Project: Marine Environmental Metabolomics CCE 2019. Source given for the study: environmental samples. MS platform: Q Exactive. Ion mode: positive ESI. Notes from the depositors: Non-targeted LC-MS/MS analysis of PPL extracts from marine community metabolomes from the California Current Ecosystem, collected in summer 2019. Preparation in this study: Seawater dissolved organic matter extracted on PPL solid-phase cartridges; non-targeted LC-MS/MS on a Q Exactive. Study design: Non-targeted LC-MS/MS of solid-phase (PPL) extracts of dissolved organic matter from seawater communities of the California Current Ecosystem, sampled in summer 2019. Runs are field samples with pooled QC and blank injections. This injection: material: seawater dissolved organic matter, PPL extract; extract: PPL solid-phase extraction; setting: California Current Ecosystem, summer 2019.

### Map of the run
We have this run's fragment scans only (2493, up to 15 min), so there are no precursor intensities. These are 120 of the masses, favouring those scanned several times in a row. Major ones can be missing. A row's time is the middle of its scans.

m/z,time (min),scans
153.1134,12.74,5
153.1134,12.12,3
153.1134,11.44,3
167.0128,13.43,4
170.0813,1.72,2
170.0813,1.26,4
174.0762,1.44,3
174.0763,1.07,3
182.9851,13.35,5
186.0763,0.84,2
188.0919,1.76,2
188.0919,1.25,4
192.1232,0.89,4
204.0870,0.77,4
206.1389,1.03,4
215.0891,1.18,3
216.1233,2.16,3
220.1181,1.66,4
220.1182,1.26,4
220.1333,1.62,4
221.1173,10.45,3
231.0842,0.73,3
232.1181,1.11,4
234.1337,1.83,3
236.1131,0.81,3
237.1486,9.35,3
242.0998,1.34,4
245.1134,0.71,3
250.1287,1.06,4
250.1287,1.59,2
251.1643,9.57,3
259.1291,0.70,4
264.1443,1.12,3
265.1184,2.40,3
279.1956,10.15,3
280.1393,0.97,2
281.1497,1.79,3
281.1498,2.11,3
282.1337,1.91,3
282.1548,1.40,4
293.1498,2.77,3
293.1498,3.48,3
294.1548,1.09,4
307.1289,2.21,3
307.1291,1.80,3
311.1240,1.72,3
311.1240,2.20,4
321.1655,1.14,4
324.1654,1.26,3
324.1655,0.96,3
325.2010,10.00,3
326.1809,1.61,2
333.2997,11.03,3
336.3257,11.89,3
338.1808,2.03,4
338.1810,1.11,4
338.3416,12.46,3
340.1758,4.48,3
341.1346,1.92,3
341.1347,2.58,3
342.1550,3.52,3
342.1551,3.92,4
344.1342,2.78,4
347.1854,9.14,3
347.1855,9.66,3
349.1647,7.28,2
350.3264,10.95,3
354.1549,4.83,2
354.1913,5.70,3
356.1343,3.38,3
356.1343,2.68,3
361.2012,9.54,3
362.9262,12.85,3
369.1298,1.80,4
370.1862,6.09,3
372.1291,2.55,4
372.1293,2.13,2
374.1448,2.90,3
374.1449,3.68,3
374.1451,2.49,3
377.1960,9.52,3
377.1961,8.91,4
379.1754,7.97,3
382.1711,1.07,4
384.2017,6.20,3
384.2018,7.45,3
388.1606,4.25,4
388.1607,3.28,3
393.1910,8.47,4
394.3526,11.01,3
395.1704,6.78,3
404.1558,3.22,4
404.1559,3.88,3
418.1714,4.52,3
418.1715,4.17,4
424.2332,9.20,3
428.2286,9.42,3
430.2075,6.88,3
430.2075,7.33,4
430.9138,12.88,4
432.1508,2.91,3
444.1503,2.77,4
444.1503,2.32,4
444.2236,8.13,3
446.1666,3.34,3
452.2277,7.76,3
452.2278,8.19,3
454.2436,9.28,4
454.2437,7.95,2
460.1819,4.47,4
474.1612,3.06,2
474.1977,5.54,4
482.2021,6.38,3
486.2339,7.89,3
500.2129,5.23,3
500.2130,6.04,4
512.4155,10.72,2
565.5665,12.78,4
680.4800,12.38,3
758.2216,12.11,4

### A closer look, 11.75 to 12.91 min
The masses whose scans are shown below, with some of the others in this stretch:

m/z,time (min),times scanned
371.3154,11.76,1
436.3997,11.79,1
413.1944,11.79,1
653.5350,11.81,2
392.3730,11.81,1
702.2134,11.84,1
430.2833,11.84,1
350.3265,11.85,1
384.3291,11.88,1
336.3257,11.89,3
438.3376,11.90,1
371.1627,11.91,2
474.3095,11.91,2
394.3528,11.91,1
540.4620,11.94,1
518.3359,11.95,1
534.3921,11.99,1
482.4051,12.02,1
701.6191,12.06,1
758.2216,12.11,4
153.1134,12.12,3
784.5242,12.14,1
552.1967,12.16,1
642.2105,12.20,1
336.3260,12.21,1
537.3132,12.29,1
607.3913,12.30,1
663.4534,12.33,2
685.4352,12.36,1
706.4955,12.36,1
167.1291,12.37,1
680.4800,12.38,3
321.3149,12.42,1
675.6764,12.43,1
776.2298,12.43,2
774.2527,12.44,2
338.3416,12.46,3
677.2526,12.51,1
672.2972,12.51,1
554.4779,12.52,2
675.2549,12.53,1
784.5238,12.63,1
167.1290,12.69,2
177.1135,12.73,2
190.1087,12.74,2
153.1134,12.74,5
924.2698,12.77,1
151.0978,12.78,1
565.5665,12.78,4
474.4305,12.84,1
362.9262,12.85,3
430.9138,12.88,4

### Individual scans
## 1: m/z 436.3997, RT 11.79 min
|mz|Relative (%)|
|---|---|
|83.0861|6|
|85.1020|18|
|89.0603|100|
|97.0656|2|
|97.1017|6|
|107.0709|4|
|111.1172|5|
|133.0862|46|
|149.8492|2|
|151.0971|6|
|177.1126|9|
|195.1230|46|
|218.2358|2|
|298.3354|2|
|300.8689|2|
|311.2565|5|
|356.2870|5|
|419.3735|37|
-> [M+NH4]+ of C24H50O5; probably 2-[2-[2-(2-hexadecoxyethoxy)ethoxy]ethoxy]ethanol, CCCCCCCCCCCCCCCCOCCOCCOCCOCCO or a near isomer. Estimated probability 0.72. Class: Organooxygen compounds.
Annotated peaks: 83.0861 C6H11+; 85.1020 C6H13+; 97.1017 C7H13+; 111.1172 C8H15+; 151.0971 C6H15O4+; 195.1230 C8H19O5+; 419.3735 C24H51O5+

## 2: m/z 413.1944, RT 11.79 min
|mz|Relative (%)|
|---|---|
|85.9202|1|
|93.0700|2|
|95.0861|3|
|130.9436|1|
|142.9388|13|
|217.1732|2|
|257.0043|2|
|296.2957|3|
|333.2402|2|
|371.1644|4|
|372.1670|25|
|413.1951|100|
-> By mass alone: 95.0861 C7H11+, 93.0700 C7H9+.

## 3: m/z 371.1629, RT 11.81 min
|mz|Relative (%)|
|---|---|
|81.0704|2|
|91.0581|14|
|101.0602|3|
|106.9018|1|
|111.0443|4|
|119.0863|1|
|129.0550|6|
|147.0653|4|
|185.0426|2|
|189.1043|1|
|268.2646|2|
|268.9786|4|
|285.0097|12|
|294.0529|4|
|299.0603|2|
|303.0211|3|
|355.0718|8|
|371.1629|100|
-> Likely siloxane background ion. Estimated probability 0.95.

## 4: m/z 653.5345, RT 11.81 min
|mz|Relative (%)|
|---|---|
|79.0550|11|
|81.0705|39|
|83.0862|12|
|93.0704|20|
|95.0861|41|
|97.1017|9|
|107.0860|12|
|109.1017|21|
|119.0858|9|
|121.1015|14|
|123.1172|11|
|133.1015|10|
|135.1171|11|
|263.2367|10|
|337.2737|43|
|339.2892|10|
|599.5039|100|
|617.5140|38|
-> Tentative composition C39H73O7+.
Annotated peaks: 79.0550 C6H7+; 81.0705 C6H9+; 83.0862 C6H11+; 93.0704 C7H9+; 95.0861 C7H11+; 97.1017 C7H13+; 107.0860 C8H11+; 109.1017 C8H13+; 119.0858 C9H11+; 121.1015 C9H13+; 123.1172 C9H15+; 133.1015 C10H13+; 135.1171 C10H15+; 599.5039 C39H67O4+; 617.5140 C39H69O5+

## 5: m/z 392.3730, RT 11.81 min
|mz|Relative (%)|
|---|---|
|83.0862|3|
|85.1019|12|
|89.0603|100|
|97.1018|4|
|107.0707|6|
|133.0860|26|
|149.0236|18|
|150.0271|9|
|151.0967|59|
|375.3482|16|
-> [M+NH4]+ of C22H46O4; probably 2-[2-(2-hexadecoxyethoxy)ethoxy]ethanol, CCCCCCCCCCCCCCCCOCCOCCOCCO or a near isomer. Estimated probability 0.71.
Annotated peaks: 85.1019 C6H13+; 107.0707 C4H11O3+; 151.0967 C6H15O4+; 375.3482 C22H47O4+

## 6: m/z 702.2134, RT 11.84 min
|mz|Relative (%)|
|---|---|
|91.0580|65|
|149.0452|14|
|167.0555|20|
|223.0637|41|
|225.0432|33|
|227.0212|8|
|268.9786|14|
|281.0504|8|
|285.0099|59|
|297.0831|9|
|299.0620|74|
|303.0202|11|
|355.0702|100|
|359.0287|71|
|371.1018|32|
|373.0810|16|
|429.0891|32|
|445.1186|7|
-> Likely siloxane background ion. Estimated probability 0.95.

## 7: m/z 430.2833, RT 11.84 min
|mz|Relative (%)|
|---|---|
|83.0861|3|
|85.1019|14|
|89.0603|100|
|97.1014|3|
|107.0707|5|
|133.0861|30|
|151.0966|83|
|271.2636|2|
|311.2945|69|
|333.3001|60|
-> [M+NH4]+ of C19H40O7S; probably 2-[2-(2-tridecoxyethoxy)ethoxy]ethyl hydrogen sulfate, CCCCCCCCCCCCCOCCOCCOCCOS(=O)(=O)O or a near isomer. Estimated probability 0.73.
Annotated peaks: 85.1019 C6H13+; 89.0603 C4H9O2+; 107.0707 C4H11O3+; 133.0861 C6H13O3+; 151.0966 C6H15O4+; 333.3001 C19H41O4+

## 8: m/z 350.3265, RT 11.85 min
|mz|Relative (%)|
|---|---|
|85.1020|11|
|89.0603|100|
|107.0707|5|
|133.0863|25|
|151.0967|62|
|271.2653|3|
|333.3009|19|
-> Tentatively 2-[2-(2-tridecoxyethoxy)ethoxy]ethanol, CCCCCCCCCCCCCOCCOCCOCCO or a related isomer (C19H40O4, [M+NH4]+). Estimated probability 0.53.
Annotated peaks: 85.1020 C6H13+; 107.0707 C4H11O3+; 151.0967 C6H15O4+; 333.3009 C19H41O4+
Ranked candidates for C19H40O4 [M+NH4]+: 0.35 2-[2-(2-tridecoxyethoxy)ethoxy]ethanol, CCCCCCCCCCCCCOCCOCCOCCO; 0.65 not listed

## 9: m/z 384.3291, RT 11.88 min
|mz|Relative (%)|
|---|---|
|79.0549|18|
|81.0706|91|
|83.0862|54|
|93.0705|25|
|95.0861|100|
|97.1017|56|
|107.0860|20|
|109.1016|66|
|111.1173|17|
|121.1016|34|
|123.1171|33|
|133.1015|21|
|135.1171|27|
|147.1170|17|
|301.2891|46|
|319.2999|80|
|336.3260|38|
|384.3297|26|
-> Likely formula C23H45NOS ([M+H]+, ion C23H46NOS+). Estimated probability 0.85.
Annotated peaks: 79.0549 C6H7+; 81.0706 C6H9+; 83.0862 C6H11+; 93.0705 C7H9+; 95.0861 C7H11+; 97.1017 C7H13+; 107.0860 C8H11+; 109.1016 C8H13+; 111.1173 C8H15+; 121.1016 C9H13+; 123.1171 C9H15+; 133.1015 C10H13+; 135.1171 C10H15+; 147.1170 C11H15+; 301.2891 C22H37+; 319.2999 C22H39O+; 384.3297 C23H46NOS+ (precursor)

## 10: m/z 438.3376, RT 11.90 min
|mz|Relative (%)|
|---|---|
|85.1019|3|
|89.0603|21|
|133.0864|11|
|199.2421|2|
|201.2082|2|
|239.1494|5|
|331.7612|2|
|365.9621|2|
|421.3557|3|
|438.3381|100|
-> By mass alone: 133.0864 C6H13O3+, 89.0603 C4H9O2+, 85.1019 C6H13+.

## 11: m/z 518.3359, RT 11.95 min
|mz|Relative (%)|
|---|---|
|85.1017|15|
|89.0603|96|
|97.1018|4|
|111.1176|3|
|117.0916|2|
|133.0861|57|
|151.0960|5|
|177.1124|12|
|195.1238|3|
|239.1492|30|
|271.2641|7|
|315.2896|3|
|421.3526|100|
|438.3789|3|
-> [M+NH4]+ of C23H48O9S; probably CCCCCCCCCCCCCOCCOCCOCCOCCOCCOS(=O)(=O)O or a near isomer. Estimated probability 0.70.
Annotated peaks: 85.1017 C6H13+; 89.0603 C4H9O2+; 133.0861 C6H13O3+; 177.1124 C8H17O4+; 239.1492 C10H23O6+; 271.2641 C17H35O2+; 421.3526 C23H49O6+

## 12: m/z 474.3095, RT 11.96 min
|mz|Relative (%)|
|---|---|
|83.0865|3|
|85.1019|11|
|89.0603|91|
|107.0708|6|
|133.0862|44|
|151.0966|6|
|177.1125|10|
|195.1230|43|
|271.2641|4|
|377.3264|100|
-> Tentatively CCCCCCCCCCCCCOCCOCCOCCOCCOS(=O)(=O)O or a related isomer (C21H44O8S, [M+NH4]+). Estimated probability 0.63.
Annotated peaks: 85.1019 C6H13+; 89.0603 C4H9O2+; 107.0708 C4H11O3+; 133.0862 C6H13O3+; 151.0966 C6H15O4+; 177.1125 C8H17O4+; 195.1230 C8H19O5+; 271.2641 C17H35O2+; 377.3264 C21H45O5+

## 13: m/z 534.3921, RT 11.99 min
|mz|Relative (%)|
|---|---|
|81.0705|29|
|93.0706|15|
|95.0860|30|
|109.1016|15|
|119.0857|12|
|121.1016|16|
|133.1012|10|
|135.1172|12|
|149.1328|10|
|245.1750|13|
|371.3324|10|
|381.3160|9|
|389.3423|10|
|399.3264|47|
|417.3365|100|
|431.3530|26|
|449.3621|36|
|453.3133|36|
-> Tentative composition C29H57ClNO5+. Estimated probability 0.75.
Annotated peaks: 81.0705 C6H9+; 93.0706 C7H9+; 95.0860 C7H11+; 109.1016 C8H13+; 119.0857 C9H11+; 121.1016 C9H13+; 133.1012 C10H13+; 135.1172 C10H15+; 149.1328 C11H17+; 245.1750 C13H25O4+; 371.3324 C26H43O+; 389.3423 C26H45O2+; 453.3133 C27H46ClO3+

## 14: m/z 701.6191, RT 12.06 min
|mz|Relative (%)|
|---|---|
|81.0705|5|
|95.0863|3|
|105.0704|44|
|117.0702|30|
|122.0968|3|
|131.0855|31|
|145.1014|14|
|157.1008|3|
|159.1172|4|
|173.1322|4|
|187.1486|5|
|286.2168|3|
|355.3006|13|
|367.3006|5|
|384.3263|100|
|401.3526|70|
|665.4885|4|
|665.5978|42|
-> Tentatively CCCCCCC(O)CCCCCCCCCCC(=O)NCc1cccc(CNC(=O)CCCCCCCCCCC(O)CCCCCC)c1 or a related isomer (C44H80N2O4, [M+H]+). Estimated probability 0.53.
Annotated peaks: 81.0705 C6H9+; 105.0704 C8H9+; 117.0702 C9H9+; 131.0855 C10H11+; 145.1014 C11H13+; 159.1172 C12H15+; 173.1322 C13H17+; 187.1486 C14H19+; 355.3006 C25H39O+; 367.3006 C26H39O+; 384.3263 C26H42NO+

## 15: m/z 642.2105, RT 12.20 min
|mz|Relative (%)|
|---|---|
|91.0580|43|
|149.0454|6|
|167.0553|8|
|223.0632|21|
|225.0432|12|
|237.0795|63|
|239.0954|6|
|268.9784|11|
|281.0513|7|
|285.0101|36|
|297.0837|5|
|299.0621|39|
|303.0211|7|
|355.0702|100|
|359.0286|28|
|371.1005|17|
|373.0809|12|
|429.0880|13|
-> Likely siloxane background ion. Estimated probability 0.95.

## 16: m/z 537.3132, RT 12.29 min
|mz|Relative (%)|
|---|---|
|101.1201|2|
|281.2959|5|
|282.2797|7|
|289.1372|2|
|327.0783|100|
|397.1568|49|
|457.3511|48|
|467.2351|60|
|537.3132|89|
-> Likely formula C33H45O4P ([M+H]+, ion C33H46O4P+). Estimated probability 0.79.
Annotated peaks: 327.0783 C18H16O4P+; 397.1568 C23H26O4P+; 467.2351 C28H36O4P+; 537.3132 C33H46O4P+ (precursor)
Ranked candidates for C33H45O4P [M+H]+: 0.49 tris[4-(2-methylbutan-2-yl)phenyl] phosphate, CCC(C)(C)c1ccc(OP(=O)(Oc2ccc(C(C)(C)CC)cc2)Oc2ccc(C(C)(C)CC)cc2)cc1; 0.03 tris[2-(2-methylbutan-2-yl)phenyl] phosphate, CCC(C)(C)c1ccccc1OP(=O)(Oc1ccccc1C(C)(C)CC)Oc1ccccc1C(C)(C)CC; 0.03 tris(4-pentan-3-ylphenyl) phosphate, CCC(CC)c1ccc(OP(=O)(Oc2ccc(C(CC)CC)cc2)Oc2ccc(C(CC)CC)cc2)cc1; 0.45 not listed

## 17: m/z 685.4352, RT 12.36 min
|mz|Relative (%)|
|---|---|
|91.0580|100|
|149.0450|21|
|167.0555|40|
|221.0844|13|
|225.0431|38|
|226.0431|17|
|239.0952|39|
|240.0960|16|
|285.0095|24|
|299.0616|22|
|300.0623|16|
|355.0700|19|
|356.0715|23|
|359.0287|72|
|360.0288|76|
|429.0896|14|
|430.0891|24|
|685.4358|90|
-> Likely siloxane background ion. This scan alone may not settle the call. Estimated probability 0.93.

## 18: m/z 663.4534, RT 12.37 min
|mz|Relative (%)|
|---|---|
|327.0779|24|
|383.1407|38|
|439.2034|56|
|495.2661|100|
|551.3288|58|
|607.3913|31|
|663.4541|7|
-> C42H63O4P, seen as [M+H]+. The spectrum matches Tris(2,4-di-tert-butylphenyl)phosphate, c1(OP(=O)(Oc2ccc(C(C)(C)C)cc2C(C)(C)C)Oc2ccc(C(C)(C)C)cc2C(C)(C)C)ccc(C(C)(C)C)cc1C(C)(C)C (MSI level 2).
Annotated peaks: 383.1407 C22H24O4P+; 439.2034 C26H32O4P+; 495.2661 C30H40O4P+; 551.3288 C34H48O4P+; 607.3913 C38H56O4P+; 663.4541 C42H64O4P+ (precursor)

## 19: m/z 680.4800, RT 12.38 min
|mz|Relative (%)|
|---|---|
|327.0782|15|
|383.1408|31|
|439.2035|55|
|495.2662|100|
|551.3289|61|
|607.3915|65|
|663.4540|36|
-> Comes out with scan 18, and together they fit one molecule, C42H63O4P, as [M+H]+ there and [M+NH4]+ here. Likely Tris(2,4-di-tert-butylphenyl)phosphate, CC(C)(C)c1ccc(OP(=O)(Oc2ccc(C(C)(C)C)cc2C(C)(C)C)Oc2ccc(C(C)(C)C)cc2C(C)(C)C)c(C(C)(C)C)c1 (C42H63O4P, [M+NH4]+). Estimated probability 0.84.
Annotated peaks: 327.0782 C18H16O4P+; 383.1408 C22H24O4P+; 439.2035 C26H32O4P+; 495.2662 C30H40O4P+; 551.3289 C34H48O4P+; 607.3915 C38H56O4P+; 663.4540 C42H64O4P+
Ranked candidates for C42H63O4P [M+NH4]+: 0.84 Tris(2,4-di-tert-butylphenyl)phosphate, CC(C)(C)c1ccc(OP(=O)(Oc2ccc(C(C)(C)C)cc2C(C)(C)C)Oc2ccc(C(C)(C)C)cc2C(C)(C)C)c(C(C)(C)C)c1; 0.16 not listed

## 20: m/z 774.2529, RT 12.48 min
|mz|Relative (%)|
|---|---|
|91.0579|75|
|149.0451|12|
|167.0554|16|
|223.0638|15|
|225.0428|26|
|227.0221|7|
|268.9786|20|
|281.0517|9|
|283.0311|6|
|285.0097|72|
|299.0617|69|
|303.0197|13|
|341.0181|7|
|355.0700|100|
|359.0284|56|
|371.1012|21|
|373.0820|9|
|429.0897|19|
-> Likely siloxane background ion. Estimated probability 0.95.

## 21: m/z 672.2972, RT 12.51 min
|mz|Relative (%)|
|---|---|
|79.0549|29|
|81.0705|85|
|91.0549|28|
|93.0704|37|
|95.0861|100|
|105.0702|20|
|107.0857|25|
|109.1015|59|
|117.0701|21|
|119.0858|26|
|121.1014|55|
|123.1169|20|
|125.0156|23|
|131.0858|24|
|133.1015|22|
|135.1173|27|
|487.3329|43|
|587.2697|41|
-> By mass alone: 135.1173 C10H15+, 133.1015 C10H13+, 131.0858 C10H11+, 123.1169 C9H15+, 121.1014 C9H13+, 119.0858 C9H11+, 117.0701 C9H9+, 109.1015 C8H13+, 107.0857 C8H11+, 105.0702 C8H9+, 95.0861 C7H11+, 93.0704 C7H9+, 91.0549 C7H7+, 81.0705 C6H9+, 79.0549 C6H7+.

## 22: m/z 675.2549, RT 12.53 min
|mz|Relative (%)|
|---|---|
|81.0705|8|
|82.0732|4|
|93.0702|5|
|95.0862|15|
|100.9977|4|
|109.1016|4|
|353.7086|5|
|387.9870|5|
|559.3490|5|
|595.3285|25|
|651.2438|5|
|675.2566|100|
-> Tentative composition C28H51O12S3+.

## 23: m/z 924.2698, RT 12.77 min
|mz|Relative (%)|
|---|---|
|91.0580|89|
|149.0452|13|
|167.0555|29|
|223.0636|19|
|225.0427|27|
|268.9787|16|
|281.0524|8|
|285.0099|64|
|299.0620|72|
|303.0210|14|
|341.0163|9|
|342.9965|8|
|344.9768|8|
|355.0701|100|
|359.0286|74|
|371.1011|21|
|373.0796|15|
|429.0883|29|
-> Likely siloxane background ion. Estimated probability 0.95.

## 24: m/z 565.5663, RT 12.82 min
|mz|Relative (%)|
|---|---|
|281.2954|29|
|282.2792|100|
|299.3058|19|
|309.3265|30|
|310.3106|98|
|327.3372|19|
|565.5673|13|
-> [M+H]+ of C36H72N2O2; probably N-[2-(hexadecanoylamino)ethyl]octadecanamide, CCCCCCCCCCCCCCCCCC(=O)NCCNC(=O)CCCCCCCCCCCCCCC or a near isomer. Estimated probability 0.73.
Annotated peaks: 281.2954 C18H37N2+; 282.2792 C18H36NO+; 299.3058 C18H39N2O+; 309.3265 C20H41N2+; 310.3106 C20H40NO+; 327.3372 C20H43N2O+; 565.5673 C36H73N2O2+ (precursor)

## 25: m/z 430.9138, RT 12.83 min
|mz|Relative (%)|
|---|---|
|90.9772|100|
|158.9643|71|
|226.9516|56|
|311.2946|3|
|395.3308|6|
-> Likely salt cluster ion. Estimated probability 0.84.

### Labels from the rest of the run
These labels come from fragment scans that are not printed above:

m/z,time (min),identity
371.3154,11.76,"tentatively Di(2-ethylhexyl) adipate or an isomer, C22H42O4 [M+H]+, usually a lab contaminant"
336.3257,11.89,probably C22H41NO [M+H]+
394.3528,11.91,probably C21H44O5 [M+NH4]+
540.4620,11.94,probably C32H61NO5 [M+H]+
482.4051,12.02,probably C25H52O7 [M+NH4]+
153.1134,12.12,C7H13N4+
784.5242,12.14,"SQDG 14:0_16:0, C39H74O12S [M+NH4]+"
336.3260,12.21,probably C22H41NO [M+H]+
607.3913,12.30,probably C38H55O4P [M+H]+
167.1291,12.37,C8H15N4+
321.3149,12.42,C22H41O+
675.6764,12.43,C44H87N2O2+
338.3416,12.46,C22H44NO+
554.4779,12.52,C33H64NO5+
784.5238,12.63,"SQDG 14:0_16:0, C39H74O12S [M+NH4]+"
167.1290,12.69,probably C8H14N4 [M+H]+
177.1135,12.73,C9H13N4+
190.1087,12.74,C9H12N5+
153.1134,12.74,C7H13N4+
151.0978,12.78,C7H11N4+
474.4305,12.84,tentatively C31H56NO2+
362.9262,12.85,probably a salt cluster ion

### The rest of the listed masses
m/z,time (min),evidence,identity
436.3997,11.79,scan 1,"likely 2-[2-[2-(2-hexadecoxyethoxy)ethoxy]ethoxy]ethanol or an isomer, C24H50O5 [M+NH4]+, usually a lab contaminant"
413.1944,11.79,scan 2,unknown
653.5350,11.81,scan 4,tentatively C39H73O7+
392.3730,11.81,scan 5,"likely 2-[2-(2-hexadecoxyethoxy)ethoxy]ethanol or an isomer, C22H46O4 [M+NH4]+, usually a lab contaminant"
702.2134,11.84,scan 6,probably a siloxane background ion
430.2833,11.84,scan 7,"likely 2-[2-(2-tridecoxyethoxy)ethoxy]ethyl hydrogen sulfate or an isomer, C19H40O7S [M+NH4]+, usually a lab contaminant"
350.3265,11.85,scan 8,"tentatively 2-[2-(2-tridecoxyethoxy)ethoxy]ethanol or an isomer, C19H40O4 [M+NH4]+, usually a lab contaminant"
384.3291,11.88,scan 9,probably C23H45NOS [M+H]+
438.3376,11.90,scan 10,unknown
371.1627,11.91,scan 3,probably a siloxane background ion
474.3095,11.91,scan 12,"tentatively CCCCCCCCCCCCCOCCOCCOCCOCCOS(=O)(=O)O or an isomer, C21H44O8S [M+NH4]+, usually a lab contaminant"
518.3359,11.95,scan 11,"likely CCCCCCCCCCCCCOCCOCCOCCOCCOCCOS(=O)(=O)O or an isomer, C23H48O9S [M+NH4]+, usually a lab contaminant"
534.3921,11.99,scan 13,tentatively C29H57ClNO5+
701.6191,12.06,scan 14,"tentatively CCCCCCC(O)CCCCCCCCCCC(=O)NCc1cccc(CNC(=O)CCCCCCCCCCC(O)CCCCCC)c1 or an isomer, C44H80N2O4 [M+H]+, usually a lab contaminant"
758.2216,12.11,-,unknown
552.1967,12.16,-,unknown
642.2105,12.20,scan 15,probably a siloxane background ion
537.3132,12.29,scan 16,probably C33H45O4P [M+H]+
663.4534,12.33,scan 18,"putatively Tris(2,4-di-tert-butylphenyl)phosphate, C42H63O4P [M+H]+, usually a lab contaminant"
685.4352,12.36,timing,"probably [M+Na]+ of the molecule that gives 663.4534 (putatively Tris(2,4-di-tert-butylphenyl)phosphate), usually a lab contaminant"
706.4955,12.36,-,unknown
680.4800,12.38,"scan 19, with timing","probably [M+NH4]+ of the molecule that gives 663.4534 (putatively Tris(2,4-di-tert-butylphenyl)phosphate), usually a lab contaminant"
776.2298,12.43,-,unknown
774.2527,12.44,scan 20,probably a siloxane background ion
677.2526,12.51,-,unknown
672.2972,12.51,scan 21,unknown
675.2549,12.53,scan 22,tentatively C28H51O12S3+
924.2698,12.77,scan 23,probably a siloxane background ion
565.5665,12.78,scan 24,"likely N-[2-(hexadecanoylamino)ethyl]octadecanamide or an isomer, C36H72N2O2 [M+H]+, usually a lab contaminant"
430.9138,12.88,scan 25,probably a salt cluster ion

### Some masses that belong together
- At 12.33 min, 3 masses probably come from one molecule, putatively Tris(2,4-di-tert-butylphenyl)phosphate (C42H63O4P), usually a lab contaminant: 663.4534 [M+H]+, 685.4352 [M+Na]+ and 680.4800 [M+NH4]+.